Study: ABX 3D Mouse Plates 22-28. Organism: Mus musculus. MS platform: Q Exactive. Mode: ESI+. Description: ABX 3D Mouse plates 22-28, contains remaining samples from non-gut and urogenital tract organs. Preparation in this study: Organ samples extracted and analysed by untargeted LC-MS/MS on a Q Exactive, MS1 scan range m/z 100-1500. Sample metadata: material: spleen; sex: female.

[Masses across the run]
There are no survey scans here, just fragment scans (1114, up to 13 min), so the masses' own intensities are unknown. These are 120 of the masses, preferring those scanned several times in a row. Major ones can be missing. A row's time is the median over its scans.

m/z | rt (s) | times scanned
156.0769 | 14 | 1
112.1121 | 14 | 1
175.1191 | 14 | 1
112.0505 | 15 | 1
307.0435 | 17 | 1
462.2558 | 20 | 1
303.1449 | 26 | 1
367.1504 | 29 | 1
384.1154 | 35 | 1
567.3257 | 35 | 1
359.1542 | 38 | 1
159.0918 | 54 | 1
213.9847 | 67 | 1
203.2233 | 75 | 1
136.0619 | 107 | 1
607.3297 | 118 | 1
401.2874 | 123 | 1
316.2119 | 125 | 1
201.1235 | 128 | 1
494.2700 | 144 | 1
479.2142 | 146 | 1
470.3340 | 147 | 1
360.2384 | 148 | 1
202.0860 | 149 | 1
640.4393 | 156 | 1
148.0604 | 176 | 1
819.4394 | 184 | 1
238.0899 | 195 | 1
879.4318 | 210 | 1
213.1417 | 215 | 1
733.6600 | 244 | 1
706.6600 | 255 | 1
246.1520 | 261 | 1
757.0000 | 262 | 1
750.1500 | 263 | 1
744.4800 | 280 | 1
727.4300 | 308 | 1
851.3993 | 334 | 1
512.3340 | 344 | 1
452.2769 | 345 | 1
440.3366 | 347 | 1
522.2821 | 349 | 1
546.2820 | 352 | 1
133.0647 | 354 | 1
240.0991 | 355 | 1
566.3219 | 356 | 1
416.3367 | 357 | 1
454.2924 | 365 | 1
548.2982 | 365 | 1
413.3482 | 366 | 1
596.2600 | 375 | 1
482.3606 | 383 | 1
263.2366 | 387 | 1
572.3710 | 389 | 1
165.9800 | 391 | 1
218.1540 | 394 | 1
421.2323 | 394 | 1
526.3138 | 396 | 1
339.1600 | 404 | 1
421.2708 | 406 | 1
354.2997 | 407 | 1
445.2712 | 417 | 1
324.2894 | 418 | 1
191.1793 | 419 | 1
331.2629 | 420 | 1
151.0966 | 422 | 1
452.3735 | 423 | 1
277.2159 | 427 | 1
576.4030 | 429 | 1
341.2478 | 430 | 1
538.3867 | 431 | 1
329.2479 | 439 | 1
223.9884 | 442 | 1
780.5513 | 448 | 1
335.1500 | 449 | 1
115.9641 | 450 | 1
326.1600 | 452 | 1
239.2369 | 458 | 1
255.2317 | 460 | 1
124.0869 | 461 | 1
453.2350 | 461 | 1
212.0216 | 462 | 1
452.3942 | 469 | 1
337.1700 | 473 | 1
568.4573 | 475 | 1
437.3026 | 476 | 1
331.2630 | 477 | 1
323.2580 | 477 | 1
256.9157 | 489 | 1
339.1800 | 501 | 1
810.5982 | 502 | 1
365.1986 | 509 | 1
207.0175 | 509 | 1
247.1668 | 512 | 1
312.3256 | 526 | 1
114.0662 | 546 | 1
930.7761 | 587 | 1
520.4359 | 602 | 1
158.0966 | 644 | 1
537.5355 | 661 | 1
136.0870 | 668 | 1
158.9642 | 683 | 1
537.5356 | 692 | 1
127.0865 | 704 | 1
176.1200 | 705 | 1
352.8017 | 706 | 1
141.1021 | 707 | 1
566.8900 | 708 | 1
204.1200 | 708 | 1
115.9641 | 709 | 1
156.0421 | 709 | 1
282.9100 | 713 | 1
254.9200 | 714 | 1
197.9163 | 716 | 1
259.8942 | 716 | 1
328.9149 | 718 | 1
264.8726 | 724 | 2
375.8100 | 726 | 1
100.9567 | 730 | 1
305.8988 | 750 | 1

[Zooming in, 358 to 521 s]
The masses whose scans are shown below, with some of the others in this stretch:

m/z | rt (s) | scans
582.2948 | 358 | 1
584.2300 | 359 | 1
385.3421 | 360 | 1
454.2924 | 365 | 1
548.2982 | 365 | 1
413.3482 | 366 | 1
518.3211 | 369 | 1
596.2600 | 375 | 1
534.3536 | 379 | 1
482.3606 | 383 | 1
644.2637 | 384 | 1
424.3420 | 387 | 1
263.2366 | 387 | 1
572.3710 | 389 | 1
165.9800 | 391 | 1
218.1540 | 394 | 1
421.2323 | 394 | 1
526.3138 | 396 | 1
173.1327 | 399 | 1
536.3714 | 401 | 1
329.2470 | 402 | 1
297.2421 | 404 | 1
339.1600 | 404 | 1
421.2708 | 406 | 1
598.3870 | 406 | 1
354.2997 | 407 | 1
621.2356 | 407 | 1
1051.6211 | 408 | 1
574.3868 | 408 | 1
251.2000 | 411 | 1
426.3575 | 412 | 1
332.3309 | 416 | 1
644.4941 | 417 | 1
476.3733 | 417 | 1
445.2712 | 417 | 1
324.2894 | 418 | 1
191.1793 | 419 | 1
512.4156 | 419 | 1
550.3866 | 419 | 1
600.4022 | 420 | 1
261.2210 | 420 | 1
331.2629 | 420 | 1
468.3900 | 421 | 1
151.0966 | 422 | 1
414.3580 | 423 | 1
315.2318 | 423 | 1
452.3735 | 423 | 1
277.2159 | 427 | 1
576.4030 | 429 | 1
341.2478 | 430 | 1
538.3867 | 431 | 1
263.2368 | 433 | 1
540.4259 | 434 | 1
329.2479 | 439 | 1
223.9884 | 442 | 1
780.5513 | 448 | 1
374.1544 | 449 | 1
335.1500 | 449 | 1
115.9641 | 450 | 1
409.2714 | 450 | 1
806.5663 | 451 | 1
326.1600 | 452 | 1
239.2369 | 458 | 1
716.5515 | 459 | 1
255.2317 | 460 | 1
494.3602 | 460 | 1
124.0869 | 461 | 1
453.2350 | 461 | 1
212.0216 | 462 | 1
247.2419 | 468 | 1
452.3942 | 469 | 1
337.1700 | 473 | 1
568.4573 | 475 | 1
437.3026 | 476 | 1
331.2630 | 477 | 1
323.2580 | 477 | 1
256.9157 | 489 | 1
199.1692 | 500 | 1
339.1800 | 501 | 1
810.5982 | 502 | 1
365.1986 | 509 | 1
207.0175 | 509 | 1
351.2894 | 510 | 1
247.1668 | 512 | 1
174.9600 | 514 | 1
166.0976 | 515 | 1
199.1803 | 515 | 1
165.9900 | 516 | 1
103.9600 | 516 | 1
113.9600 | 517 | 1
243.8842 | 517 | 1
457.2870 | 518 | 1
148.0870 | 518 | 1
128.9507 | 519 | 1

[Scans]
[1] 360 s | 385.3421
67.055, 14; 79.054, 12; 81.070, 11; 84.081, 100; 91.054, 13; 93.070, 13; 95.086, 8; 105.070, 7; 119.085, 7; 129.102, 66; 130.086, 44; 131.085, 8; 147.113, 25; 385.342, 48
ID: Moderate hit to Lys-C16:0, CCCCCCCCCCCCCCCC(=O)NC(CCCCN)C(=O)O; C22H44N2O3 as [M+H]+. The formula is firmer than the structure. Alternative with the same formula: CCCCCCCCCCCCCCCC(=O)NCCCCC(N)C(=O)O. Compound class: Organic acids and derivatives > Carboxylic acids and derivatives.
Assigned peaks: 67.055 C5H7+ | 81.070 C6H9+ | 84.081 C5H10N+ | 95.086 C7H11+ | 129.102 C6H13N2O+ | 130.086 C6H12NO2+ | 147.113 C6H15N2O2+ | 385.342 C22H45N2O3+ (precursor)

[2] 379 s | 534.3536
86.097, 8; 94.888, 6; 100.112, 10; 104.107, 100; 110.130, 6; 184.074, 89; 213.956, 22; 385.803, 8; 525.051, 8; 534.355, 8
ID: [M+H]+ of LPC 19:2, C27H52NO7P (rule-based lipid annotation).
Assigned peaks: 86.097 C5H12N+ | 100.112 C6H14N+ | 104.107 C5H14NO+ | 184.074 C5H15NO4P+ | 534.355 C27H53NO7P+ (precursor)

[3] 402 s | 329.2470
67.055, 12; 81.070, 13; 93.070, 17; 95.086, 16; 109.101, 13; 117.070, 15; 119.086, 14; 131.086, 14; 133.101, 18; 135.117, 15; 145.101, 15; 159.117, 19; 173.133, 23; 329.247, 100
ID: Composition C22H33O2+; not identified further.
Assigned peaks: 67.055 C5H7+ | 81.070 C6H9+ | 93.070 C7H9+ | 95.086 C7H11+ | 109.101 C8H13+ | 117.070 C9H9+ | 119.086 C9H11+ | 131.086 C10H11+ | 133.101 C10H13+ | 135.117 C10H15+ | 145.101 C11H13+ | 159.117 C12H15+ | 173.133 C13H17+ | 329.247 C22H33O2+ (precursor)

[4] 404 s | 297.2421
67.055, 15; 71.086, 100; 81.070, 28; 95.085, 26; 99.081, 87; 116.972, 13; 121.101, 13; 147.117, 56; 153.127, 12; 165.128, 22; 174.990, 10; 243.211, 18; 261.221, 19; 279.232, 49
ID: Composition C18H33O3+; not identified further.
Assigned peaks: 67.055 C5H7+ | 71.086 C5H11+ | 81.070 C6H9+ | 95.085 C7H11+ | 99.081 C6H11O+ | 121.101 C9H13+ | 147.117 C11H15+ | 153.127 C10H17O+ | 165.128 C11H17O+ | 243.211 C18H27+ | 261.221 C18H29O+ | 279.232 C18H31O2+

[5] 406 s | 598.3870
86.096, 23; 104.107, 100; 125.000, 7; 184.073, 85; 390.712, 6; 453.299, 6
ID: LPC 24:5, C32H56NO7P, [M+H]+; lysophosphatidylcholine by its class-specific fragments. Double-bond position and branching are not determined.
Assigned peaks: 86.096 C5H12N+ | 104.107 C5H14NO+ | 125.000 C2H6O4P+ | 184.073 C5H15NO4P+

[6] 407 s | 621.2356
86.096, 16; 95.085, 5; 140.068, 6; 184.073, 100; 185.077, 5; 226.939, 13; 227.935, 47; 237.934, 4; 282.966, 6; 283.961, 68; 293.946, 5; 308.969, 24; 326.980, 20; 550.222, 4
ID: By mass alone: 95.085 C7H11+, 86.096 C5H12N+.

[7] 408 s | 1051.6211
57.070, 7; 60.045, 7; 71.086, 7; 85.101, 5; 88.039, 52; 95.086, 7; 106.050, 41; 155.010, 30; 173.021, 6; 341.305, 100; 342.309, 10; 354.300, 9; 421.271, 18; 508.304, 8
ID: Composition C48H97N2O18P2+; not identified further. Likely class: Glycerophospholipids.
Assigned peaks: 57.070 C4H9+ | 60.045 C2H6NO+ | 71.086 C5H11+ | 85.101 C6H13+ | 88.039 C3H6NO2+ | 95.086 C7H11+ | 106.050 C3H8NO3+ | 155.010 C3H8O5P+ | 173.021 C3H10O6P+ | 341.305 C21H41O3+ | 354.300 C21H40NO3+

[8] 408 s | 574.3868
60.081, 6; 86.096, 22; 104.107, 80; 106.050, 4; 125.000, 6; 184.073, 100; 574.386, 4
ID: Fragments are those of a lysophosphatidylcholine. Mass fits LPC 22:3, C30H56NO7P, as [M+H]+. The chain is known only by its carbons and double bonds.
Assigned peaks: 60.081 C3H10N+ | 86.096 C5H12N+ | 104.107 C5H14NO+ | 106.050 C3H8NO3+ | 125.000 C2H6O4P+ | 184.073 C5H15NO4P+ | 574.386 C30H57NO7P+ (precursor)

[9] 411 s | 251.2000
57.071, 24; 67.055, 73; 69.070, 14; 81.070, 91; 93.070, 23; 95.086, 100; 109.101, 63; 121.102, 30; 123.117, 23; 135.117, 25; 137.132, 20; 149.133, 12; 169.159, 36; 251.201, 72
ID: Composition C16H27O2+; not identified further. Likely class: Fatty Acyls.
Assigned peaks: 57.071 C4H9+ | 67.055 C5H7+ | 69.070 C5H9+ | 81.070 C6H9+ | 93.070 C7H9+ | 95.086 C7H11+ | 109.101 C8H13+ | 121.102 C9H13+ | 123.117 C9H15+ | 135.117 C10H15+ | 137.132 C10H17+ | 149.133 C11H17+ | 169.159 C11H21O+ | 251.201 C16H27O2+ (precursor)

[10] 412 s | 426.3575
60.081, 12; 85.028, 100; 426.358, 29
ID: Composition C25H48NO4+; not identified further. Likely class: Fatty Acyls.
Assigned peaks: 60.081 C3H10N+ | 85.028 C4H5O2+ | 426.358 C25H48NO4+ (precursor)

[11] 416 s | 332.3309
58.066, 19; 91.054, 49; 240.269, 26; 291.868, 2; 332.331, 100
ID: Composition C23H42N+; not identified further. Likely class: Benzene and substituted derivatives.
Assigned peaks: 58.066 C3H8N+ | 91.054 C7H7+ | 240.269 C16H34N+ | 332.331 C23H42N+ (precursor)

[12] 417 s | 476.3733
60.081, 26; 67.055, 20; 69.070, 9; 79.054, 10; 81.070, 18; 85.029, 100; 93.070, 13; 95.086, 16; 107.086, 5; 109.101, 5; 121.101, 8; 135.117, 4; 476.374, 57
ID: Composition C29H50NO4+; not identified further. Likely class: Fatty Acyls.
Assigned peaks: 60.081 C3H10N+ | 67.055 C5H7+ | 69.070 C5H9+ | 79.054 C6H7+ | 81.070 C6H9+ | 85.029 C4H5O2+ | 93.070 C7H9+ | 95.086 C7H11+ | 107.086 C8H11+ | 109.101 C8H13+ | 121.101 C9H13+ | 135.117 C10H15+ | 476.374 C29H50NO4+ (precursor)

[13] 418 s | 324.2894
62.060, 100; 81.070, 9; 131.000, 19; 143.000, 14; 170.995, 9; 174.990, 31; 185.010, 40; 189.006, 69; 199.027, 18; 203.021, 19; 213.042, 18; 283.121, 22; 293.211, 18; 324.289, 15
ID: N-acylethanolamine; NAE 18:2; C20H37NO2; [M+H]+.
Assigned peaks: 62.060 C2H8NO+ | 81.070 C6H9+ | 324.289 C20H38NO2+ (precursor)

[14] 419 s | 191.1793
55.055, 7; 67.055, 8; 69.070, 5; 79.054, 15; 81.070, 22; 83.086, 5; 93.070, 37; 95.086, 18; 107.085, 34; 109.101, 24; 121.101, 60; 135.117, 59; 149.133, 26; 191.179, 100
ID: Composition C14H23+; not identified further.
Assigned peaks: 55.055 C4H7+ | 67.055 C5H7+ | 69.070 C5H9+ | 79.054 C6H7+ | 81.070 C6H9+ | 83.086 C6H11+ | 93.070 C7H9+ | 95.086 C7H11+ | 107.085 C8H11+ | 109.101 C8H13+ | 121.101 C9H13+ | 135.117 C10H15+ | 149.133 C11H17+ | 191.179 C14H23+ (precursor)

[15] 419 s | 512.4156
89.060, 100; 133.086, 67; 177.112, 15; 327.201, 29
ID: Ion C26H58NO8+, likely [M+NH4]+ of C26H54O8; structure open. Likely class: Organooxygen compounds.
Assigned peaks: 89.060 C4H9O2+ | 133.086 C6H13O3+ | 177.112 C8H17O4+ | 327.201 C14H31O8+

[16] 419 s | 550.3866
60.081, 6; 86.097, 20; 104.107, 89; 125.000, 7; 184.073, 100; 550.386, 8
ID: Level 3: LPC 20:1 | C28H56NO7P | [M+H]+.
Assigned peaks: 60.081 C3H10N+ | 86.097 C5H12N+ | 104.107 C5H14NO+ | 125.000 C2H6O4P+ | 184.073 C5H15NO4P+ | 550.386 C28H57NO7P+ (precursor)

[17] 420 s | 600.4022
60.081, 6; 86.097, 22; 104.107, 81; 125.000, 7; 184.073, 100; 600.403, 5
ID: Fragments are those of a lysophosphatidylcholine. Mass fits LPC 24:4, C32H58NO7P, as [M+H]+.
Assigned peaks: 60.081 C3H10N+ | 86.097 C5H12N+ | 104.107 C5H14NO+ | 125.000 C2H6O4P+ | 184.073 C5H15NO4P+ | 600.403 C32H59NO7P+ (precursor)

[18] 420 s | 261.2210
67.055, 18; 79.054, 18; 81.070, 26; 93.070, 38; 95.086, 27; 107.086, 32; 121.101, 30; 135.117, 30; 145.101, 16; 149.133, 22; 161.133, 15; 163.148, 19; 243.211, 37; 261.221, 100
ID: Composition C18H29O+; not identified further.
Assigned peaks: 67.055 C5H7+ | 79.054 C6H7+ | 81.070 C6H9+ | 93.070 C7H9+ | 95.086 C7H11+ | 107.086 C8H11+ | 121.101 C9H13+ | 135.117 C10H15+ | 145.101 C11H13+ | 149.133 C11H17+ | 161.133 C12H17+ | 163.148 C12H19+ | 243.211 C18H27+ | 261.221 C18H29O+ (precursor)

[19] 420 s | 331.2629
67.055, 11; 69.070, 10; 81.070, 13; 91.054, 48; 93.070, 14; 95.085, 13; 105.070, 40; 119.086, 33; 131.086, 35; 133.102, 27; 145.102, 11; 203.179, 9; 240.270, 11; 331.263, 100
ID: Composition C22H35O2+; not identified further.
Assigned peaks: 67.055 C5H7+ | 69.070 C5H9+ | 81.070 C6H9+ | 91.054 C7H7+ | 93.070 C7H9+ | 95.085 C7H11+ | 105.070 C8H9+ | 119.086 C9H11+ | 131.086 C10H11+ | 133.102 C10H13+ | 145.102 C11H13+ | 203.179 C15H23+ | 331.263 C22H35O2+ (precursor)

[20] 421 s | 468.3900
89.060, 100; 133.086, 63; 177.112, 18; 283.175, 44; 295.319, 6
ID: Ion C24H54NO7+, likely [M+NH4]+ of C24H50O7; structure open. Likely class: Organooxygen compounds.
Possible structures for C24H50O7 [M+NH4]+ (probability): Hexaethylene glycol monododecyl ether, CCCCCCCCCCCCOCCOCCOCCOCCOCCOCCO (0.15) | CCCCCCCCCCC(C)OCCOCCOCCOCCOCCOCCO (in silico) (0.05) | CCCCCCCC(CCCC)OCCOCCOCCOCCOCCOCCO (0.04) | not listed (0.76)
Assigned peaks: 283.175 C12H27O7+

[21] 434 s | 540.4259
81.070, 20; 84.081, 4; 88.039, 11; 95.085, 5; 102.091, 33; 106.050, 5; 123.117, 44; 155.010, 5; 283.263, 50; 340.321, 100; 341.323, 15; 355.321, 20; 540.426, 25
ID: Ion C31H58NO6+, likely [M+H]+ of C31H57NO6; structure open. Likely class: Fatty Acyls.
Possible structures for C31H57NO6 [M+H]+ (probability): CCCCCCCCCCCCCCCC(=O)OCCN1C(C)(C)CC(OC(=O)CCC(=O)O)CC1(C)C (in silico) (0.23) | not listed (0.77)
Assigned peaks: 81.070 C6H9+ | 84.081 C5H10N+ | 88.039 C3H6NO2+ | 95.085 C7H11+ | 102.091 C5H12NO+ | 106.050 C3H8NO3+ | 123.117 C9H15+ | 283.263 C18H35O2+ | 340.321 C21H42NO2+ | 355.321 C22H43O3+ | 540.426 C31H58NO6+ (precursor)

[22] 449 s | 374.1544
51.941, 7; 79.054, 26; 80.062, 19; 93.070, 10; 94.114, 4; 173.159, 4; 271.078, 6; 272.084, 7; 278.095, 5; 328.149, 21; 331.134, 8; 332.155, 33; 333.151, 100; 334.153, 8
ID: Candidate ion formulas, none certain: C19H24N3O3S+, score 0.25. Neutral losses: CH2O2 to 328.149. By mass alone: 93.070 C7H9+, 79.054 C6H7+.

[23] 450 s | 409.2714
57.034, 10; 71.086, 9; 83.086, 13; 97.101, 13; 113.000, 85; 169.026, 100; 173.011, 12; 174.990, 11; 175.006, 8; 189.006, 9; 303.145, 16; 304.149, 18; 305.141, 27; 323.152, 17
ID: Composition C25H38NaO3+; not identified further. This ion alone may not settle the call.
Assigned peaks: 57.034 C3H5O+ | 71.086 C5H11+ | 83.086 C6H11+ | 97.101 C7H13+ | 169.026 C9H6NaO2+

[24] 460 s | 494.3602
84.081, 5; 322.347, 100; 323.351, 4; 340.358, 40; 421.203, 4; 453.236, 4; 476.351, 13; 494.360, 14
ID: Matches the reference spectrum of LPE O-20:1: C25H52NO6P, ion [M+H]+. Belongs to ether lysophosphatidylethanolamine.
Assigned peaks: 84.081 C5H10N+ | 322.347 C22H44N+ | 340.358 C22H46NO+ | 494.360 C25H53NO6P+ (precursor)

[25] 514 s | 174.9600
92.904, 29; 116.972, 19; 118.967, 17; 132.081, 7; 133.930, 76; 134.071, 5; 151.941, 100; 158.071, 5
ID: Reads as inorganic or metal-containing ion. A better scan would help confirm this.

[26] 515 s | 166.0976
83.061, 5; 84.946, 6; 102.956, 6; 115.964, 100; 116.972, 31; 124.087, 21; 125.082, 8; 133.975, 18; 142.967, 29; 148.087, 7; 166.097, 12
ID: Ion formula probably C8H12N3O+. A better scan would help confirm this. Much of the strong signal is not assigned to this ion.

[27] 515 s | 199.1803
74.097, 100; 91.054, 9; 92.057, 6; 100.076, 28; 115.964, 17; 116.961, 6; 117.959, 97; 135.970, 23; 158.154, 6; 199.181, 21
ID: Ion C11H23N2O+, likely [M+H]+ of C11H22N2O; structure open.

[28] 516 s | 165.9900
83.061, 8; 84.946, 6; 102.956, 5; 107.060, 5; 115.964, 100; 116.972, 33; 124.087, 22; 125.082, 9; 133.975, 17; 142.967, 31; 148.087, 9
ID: Reads as inorganic or metal-containing ion.

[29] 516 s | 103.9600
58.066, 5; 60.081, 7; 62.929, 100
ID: Reads as inorganic or metal-containing ion. A better scan would help confirm this.

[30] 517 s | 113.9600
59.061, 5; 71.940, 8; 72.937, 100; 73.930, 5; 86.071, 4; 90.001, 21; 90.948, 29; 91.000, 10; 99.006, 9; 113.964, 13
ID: Reads as inorganic or metal-containing ion. A better scan would help confirm this.

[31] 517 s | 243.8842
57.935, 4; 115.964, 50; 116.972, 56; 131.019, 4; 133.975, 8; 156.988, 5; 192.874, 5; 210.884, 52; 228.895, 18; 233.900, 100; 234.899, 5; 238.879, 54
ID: Reads as inorganic or metal-containing ion.

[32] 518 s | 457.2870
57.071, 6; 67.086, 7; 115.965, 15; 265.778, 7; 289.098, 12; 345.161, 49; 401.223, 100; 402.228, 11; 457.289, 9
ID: Ion formula probably C28H42O3P+.
Possible structures for C28H41O3P [M+H]+ (probability): CC(C)(C)c1cc(C(C)(C)C)c2op(O)oc3c(C(C)(C)C)cc(C(C)(C)C)cc3c2c1 (0.27) | not listed (0.73)
Assigned peaks: 57.071 C4H9+ | 289.098 C16H18O3P+ | 345.161 C20H26O3P+ | 401.223 C24H34O3P+ | 457.289 C28H42O3P+ (precursor)

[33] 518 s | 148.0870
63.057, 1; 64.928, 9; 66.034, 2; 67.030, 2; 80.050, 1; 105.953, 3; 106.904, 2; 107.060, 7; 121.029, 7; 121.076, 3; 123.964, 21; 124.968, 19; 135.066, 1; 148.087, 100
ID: Ion formula probably C8H10N3+.

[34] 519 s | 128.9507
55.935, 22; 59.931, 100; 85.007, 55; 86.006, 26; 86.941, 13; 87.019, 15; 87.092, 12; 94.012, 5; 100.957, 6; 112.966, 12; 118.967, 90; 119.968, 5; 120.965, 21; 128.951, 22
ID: Reads as inorganic or metal-containing ion.

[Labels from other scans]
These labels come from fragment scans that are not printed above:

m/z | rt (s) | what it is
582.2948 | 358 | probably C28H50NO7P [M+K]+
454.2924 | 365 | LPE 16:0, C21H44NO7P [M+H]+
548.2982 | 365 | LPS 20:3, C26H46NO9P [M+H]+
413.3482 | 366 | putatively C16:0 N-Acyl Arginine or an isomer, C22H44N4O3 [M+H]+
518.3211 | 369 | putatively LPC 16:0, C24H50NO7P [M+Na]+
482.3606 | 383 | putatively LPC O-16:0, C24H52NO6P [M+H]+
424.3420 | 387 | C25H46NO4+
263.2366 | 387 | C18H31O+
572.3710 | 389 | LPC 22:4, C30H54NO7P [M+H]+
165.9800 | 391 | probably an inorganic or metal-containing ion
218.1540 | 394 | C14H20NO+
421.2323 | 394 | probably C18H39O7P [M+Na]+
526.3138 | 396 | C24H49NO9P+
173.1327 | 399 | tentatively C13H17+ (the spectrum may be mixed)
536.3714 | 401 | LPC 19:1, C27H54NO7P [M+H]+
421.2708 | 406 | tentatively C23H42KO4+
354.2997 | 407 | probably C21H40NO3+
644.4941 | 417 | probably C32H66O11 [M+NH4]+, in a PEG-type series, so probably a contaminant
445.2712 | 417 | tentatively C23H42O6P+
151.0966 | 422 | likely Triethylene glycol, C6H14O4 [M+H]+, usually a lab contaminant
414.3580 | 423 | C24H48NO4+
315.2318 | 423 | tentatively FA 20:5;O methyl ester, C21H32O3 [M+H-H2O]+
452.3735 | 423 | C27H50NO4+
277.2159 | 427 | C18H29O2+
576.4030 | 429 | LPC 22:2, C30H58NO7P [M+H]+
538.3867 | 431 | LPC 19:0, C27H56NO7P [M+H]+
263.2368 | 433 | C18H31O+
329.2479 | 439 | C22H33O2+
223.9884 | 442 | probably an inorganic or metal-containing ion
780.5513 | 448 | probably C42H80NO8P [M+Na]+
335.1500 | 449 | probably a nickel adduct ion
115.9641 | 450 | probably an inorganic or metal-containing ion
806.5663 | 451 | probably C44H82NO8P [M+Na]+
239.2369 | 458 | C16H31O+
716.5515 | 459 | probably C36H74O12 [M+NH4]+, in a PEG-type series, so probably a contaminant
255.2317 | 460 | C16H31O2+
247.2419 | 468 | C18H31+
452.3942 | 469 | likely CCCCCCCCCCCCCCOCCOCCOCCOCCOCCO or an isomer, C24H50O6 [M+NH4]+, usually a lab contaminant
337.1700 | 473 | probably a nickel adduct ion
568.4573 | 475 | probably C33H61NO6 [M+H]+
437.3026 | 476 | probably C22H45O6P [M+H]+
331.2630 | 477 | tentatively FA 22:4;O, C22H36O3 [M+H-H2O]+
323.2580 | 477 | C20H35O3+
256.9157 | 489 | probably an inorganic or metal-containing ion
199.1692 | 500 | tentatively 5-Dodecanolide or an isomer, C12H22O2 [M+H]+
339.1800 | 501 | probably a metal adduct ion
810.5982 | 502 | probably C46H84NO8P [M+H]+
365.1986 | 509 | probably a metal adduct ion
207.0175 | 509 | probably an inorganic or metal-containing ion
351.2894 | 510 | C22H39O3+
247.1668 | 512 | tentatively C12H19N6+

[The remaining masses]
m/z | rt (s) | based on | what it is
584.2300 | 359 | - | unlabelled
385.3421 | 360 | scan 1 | tentatively Lys-C16:0 or an isomer, C22H44N2O3 [M+H]+
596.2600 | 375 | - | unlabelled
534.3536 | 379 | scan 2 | LPC 19:2, C27H52NO7P [M+H]+
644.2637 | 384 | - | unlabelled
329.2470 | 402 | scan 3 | C22H33O2+
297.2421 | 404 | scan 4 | C18H33O3+
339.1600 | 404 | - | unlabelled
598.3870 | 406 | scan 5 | LPC 24:5, C32H56NO7P [M+H]+
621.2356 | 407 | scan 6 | unlabelled
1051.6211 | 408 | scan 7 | C48H97N2O18P2+
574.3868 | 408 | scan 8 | LPC 22:3, C30H56NO7P [M+H]+
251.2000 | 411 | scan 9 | C16H27O2+
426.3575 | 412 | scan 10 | C25H48NO4+
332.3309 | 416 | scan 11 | C23H42N+
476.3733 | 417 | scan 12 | C29H50NO4+
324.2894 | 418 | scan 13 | NAE 18:2, C20H37NO2 [M+H]+
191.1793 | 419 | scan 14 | C14H23+
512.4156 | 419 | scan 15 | probably C26H54O8 [M+NH4]+, in a PEG-type series, so probably a contaminant
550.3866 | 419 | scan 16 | LPC 20:1, C28H56NO7P [M+H]+
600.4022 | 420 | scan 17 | LPC 24:4, C32H58NO7P [M+H]+
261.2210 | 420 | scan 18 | C18H29O+
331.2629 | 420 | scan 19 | C22H35O2+
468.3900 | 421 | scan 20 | probably C24H50O7 [M+NH4]+, in a PEG-type series, so probably a contaminant
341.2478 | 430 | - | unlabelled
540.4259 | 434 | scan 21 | probably C31H57NO6 [M+H]+
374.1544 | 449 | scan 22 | unlabelled
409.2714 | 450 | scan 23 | probably C25H38NaO3+
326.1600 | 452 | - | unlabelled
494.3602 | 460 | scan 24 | putatively LPE O-20:1, C25H52NO6P [M+H]+
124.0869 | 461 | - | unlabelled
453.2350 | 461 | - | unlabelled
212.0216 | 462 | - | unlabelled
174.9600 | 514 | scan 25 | probably an inorganic or metal-containing ion
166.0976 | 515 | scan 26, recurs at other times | tentatively C8H12N3O+ (the spectrum may be mixed) (perhaps background, or a peak's tail)
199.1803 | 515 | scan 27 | probably C11H22N2O [M+H]+
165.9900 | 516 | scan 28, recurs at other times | probably an inorganic or metal-containing ion (perhaps background, or a peak's tail)
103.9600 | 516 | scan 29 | probably an inorganic or metal-containing ion
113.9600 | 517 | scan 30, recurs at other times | probably an inorganic or metal-containing ion (perhaps background, or a peak's tail)
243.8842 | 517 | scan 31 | probably an inorganic or metal-containing ion
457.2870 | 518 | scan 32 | tentatively C28H42O3P+
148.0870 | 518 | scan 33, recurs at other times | tentatively C8H10N3+ (perhaps background, or a peak's tail)
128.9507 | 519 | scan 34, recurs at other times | probably an inorganic or metal-containing ion (perhaps background, or a peak's tail)